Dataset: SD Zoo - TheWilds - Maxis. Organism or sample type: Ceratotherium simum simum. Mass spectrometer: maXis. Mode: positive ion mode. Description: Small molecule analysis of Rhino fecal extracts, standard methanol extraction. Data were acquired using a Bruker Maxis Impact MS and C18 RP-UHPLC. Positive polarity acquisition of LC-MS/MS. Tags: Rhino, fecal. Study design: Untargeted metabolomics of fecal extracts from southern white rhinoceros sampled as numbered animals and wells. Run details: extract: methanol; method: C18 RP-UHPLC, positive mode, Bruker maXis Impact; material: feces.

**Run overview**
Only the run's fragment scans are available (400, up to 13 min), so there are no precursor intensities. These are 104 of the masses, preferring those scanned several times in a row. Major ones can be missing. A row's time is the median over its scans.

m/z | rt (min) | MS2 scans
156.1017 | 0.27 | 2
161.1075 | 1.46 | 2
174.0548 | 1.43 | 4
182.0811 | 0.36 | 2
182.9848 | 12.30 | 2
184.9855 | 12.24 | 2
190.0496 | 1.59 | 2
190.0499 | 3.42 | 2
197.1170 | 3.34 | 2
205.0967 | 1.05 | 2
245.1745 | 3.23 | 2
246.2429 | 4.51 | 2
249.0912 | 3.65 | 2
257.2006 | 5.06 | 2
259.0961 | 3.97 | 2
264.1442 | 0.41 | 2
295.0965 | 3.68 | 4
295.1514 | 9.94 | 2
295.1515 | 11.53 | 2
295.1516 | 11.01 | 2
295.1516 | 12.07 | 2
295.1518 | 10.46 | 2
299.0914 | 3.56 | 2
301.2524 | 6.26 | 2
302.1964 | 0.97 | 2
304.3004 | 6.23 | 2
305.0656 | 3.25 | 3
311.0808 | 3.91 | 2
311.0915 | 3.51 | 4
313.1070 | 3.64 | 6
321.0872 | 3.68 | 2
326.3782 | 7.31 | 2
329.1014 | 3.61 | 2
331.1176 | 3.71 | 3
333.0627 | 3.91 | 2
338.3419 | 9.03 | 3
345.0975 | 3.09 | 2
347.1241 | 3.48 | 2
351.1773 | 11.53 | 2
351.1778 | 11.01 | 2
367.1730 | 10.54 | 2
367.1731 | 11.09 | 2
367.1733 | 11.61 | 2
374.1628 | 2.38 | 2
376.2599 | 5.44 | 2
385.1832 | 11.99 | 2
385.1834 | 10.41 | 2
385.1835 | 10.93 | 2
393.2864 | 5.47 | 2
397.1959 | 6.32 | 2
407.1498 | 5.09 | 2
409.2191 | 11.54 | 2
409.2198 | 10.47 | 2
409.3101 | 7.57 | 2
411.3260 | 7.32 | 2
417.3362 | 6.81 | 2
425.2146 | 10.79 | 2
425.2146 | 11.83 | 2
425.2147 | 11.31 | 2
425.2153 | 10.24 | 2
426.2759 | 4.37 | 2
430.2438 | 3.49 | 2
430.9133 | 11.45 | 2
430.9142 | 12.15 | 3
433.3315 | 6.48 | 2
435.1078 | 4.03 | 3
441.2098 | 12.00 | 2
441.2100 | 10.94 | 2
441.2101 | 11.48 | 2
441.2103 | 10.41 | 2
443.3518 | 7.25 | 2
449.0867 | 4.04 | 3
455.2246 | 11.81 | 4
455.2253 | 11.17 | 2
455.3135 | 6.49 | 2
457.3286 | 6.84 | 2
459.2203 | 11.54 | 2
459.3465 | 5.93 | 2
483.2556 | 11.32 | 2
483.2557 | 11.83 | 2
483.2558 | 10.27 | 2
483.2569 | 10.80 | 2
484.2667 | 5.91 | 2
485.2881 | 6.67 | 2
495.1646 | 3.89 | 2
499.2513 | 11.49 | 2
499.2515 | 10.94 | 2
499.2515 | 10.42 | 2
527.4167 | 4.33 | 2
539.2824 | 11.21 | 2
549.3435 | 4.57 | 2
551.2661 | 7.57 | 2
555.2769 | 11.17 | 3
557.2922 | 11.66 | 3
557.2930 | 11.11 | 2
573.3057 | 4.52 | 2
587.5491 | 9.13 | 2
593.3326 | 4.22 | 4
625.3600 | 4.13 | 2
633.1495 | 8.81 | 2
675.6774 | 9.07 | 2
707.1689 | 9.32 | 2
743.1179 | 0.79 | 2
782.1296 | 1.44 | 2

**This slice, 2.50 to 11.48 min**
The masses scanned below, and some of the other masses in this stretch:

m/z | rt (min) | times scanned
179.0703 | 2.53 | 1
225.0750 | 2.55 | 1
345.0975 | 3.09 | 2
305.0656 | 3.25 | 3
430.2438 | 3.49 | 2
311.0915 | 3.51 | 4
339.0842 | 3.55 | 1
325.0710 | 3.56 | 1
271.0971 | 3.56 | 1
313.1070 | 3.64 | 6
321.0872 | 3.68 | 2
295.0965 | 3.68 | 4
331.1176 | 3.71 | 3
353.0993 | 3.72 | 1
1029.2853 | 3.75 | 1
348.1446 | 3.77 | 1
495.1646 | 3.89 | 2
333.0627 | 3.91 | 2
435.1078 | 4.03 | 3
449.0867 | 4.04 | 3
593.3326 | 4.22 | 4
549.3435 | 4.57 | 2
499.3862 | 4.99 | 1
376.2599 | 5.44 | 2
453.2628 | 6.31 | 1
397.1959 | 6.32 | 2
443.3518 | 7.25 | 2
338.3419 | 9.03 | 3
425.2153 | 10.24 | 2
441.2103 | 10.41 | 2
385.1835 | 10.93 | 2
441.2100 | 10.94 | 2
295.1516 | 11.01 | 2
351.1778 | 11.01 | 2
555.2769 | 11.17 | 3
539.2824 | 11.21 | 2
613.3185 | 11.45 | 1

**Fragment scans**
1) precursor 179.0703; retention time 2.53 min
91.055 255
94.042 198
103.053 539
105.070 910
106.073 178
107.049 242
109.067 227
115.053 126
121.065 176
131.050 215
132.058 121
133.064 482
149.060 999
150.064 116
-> Ion formula C10H11O3+; adduct and structure open. This scan alone may not settle the call. Estimated probability 0.98.
Peaks: 91.055 C7H7+ (C3H4O3 lost); 103.053 C8H7+ (C2H4O3 lost); 105.070 C8H9+ (C2H2O3 lost); 107.049 C7H7O+ (C3H4O2 lost); 121.065 C8H9O+ (C2H2O2 lost); 133.064 C9H9O+ (CH2O2 lost); 149.060 C9H9O2+ (CH2O lost)

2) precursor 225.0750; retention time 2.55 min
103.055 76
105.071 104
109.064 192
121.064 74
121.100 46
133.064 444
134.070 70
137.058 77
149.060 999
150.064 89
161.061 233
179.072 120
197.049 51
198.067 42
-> Ion formula probably C11H13O5+. This ion alone may not settle the call. Estimated probability 0.89.
Peaks: 105.071 C8H9+ (C3H4O5 lost); 121.064 C8H9O+ (C3H4O4 lost); 133.064 C9H9O+ (C2H4O4 lost); 149.060 C9H9O2+ (C2H4O3 lost); 161.061 C10H9O2+ (CH2O2 + H2O lost)

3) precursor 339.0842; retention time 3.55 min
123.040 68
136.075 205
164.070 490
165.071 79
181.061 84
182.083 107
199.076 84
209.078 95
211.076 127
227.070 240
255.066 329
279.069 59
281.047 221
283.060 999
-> Ion C17H16NaO6+, likely [M+Na]+ of C17H16O6; structure open. This ion alone may not settle the call. Estimated probability 0.87.
Peaks: 211.076 C14H11O2+ (C3H5NaO4 lost); 227.070 C14H11O3+ (C3H5NaO3 lost); 283.060 C16H11O5+

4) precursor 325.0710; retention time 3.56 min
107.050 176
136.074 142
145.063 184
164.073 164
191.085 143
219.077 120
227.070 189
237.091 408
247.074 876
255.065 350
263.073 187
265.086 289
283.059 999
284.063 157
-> Ion formula probably C18H13O6+. This ion alone may not settle the call.

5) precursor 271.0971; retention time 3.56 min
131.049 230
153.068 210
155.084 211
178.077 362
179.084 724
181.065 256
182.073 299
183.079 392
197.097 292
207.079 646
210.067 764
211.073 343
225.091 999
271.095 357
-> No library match. No confident formula. Neutral losses: CH2O2 to 225.091, C2H2O3 to 197.097.

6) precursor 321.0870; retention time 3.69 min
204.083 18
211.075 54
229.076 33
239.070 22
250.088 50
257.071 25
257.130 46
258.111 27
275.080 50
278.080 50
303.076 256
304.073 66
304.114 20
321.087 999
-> Ion C18H13N2O4+, likely [M+H]+ of C18H12N2O4; structure open. This scan alone may not settle the call. Estimated probability 0.73.
Peaks: 211.075 C14H11O2+ (C4H2N2O2 lost); 229.076 C16H9N2+ (C2H4O4 lost); 239.070 C15H11O3+ (C3H2N2O lost); 257.071 C17H9N2O+ (CH2O2 + H2O lost); 278.080 C17H12NO3+ (HNCO lost); 303.076 C18H11N2O3+ (H2O lost); 321.087 precursor

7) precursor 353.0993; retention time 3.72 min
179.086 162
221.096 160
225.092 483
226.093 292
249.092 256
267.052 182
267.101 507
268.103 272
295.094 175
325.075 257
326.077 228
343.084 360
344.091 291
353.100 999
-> Ion formula probably C18H18NaO6+. This scan alone may not settle the call.

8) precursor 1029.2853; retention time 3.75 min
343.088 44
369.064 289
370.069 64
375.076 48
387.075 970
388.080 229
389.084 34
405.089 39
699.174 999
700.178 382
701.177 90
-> Ion C46H54NaO25+, likely [M+Na]+ of C46H54O25; structure open. This ion alone may not settle the call. Estimated probability 0.78.
Peaks: 343.088 C11H19O12+; 369.064 C10H18NaO13+

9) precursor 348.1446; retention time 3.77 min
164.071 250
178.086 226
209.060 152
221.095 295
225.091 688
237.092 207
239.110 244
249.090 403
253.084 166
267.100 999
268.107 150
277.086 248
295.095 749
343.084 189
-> Ion formula C18H22NO6+; adduct and structure open.

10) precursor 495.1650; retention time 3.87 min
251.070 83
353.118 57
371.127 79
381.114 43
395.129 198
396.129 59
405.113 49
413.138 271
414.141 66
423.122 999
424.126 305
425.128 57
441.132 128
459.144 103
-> Ion formula probably C27H27O9+. Estimated probability 0.52.
Peaks: 251.070 C16H11O3+; 353.118 C24H17O3+; 371.127 C24H19O4+ (C3H8O5 lost); 395.129 C26H19O4+; 405.113 C27H17O4+; 413.138 C26H21O5+; 423.122 C27H19O5+; 441.132 C27H21O6+ (3 H2O lost); 459.144 C27H23O7+ (2 H2O lost)

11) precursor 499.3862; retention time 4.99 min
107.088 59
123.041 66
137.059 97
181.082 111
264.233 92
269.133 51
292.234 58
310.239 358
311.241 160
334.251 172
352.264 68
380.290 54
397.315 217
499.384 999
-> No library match. No confident formula.

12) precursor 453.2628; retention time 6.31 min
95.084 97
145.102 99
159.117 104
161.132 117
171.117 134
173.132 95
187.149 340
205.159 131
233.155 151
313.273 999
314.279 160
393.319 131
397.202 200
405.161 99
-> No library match. No confident formula. Low-mass fragments fit 173.132 C13H17+, 171.117 C13H15+, 161.132 C12H17+, 159.117 C12H15+.

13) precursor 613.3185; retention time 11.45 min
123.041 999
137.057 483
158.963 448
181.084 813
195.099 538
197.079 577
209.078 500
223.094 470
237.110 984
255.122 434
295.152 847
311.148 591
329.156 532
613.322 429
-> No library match. No confident formula.

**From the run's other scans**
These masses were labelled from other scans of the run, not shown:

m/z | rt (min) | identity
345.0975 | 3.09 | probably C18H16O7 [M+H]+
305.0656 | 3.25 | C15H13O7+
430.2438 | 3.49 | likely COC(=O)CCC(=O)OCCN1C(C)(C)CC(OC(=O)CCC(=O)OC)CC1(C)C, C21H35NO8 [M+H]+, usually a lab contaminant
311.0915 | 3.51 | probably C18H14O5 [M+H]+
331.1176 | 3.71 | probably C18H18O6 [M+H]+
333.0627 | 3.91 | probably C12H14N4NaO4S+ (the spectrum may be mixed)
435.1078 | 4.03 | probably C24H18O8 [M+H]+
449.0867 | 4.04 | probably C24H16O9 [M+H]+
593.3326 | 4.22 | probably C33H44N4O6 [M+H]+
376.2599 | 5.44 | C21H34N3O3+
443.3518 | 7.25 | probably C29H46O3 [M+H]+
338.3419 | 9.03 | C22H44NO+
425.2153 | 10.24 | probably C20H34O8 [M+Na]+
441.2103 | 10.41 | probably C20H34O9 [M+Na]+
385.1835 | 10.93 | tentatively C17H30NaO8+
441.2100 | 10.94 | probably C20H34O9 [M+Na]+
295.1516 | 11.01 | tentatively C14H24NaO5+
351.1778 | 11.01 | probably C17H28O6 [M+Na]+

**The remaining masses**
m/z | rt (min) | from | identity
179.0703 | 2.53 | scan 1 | probably C10H11O3+
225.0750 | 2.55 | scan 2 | tentatively C11H13O5+
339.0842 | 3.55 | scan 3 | probably C17H16O6 [M+Na]+
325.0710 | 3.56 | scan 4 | tentatively C18H13O6+
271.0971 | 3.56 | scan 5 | not assigned
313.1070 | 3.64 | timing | probably [M+H-H2O]+ of the molecule that gives 331.1176 (C18H18O6)
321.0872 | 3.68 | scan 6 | probably C18H12N2O4 [M+H]+
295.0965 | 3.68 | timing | probably [M+H-2H2O]+ of the molecule that gives 331.1176 (C18H18O6)
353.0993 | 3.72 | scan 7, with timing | probably [M+Na]+ of the molecule that gives 331.1176 (C18H18O6)
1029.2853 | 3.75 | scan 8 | probably C46H54O25 [M+Na]+
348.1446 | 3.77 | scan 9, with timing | probably [M+NH4]+ of the molecule that gives 331.1176 (C18H18O6)
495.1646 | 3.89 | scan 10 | tentatively C27H27O9+
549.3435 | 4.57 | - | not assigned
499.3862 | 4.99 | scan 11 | not assigned
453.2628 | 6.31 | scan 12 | not assigned
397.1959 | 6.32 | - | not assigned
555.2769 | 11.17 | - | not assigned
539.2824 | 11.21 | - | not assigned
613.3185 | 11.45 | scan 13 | not assigned

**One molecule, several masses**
- At 3.71 min, 5 masses probably come from one molecule, C18H18O6: 331.1176 [M+H]+, 353.0993 [M+Na]+, 348.1446 [M+NH4]+, 313.1070 [M+H-H2O]+ and 295.0965 [M+H-2H2O]+.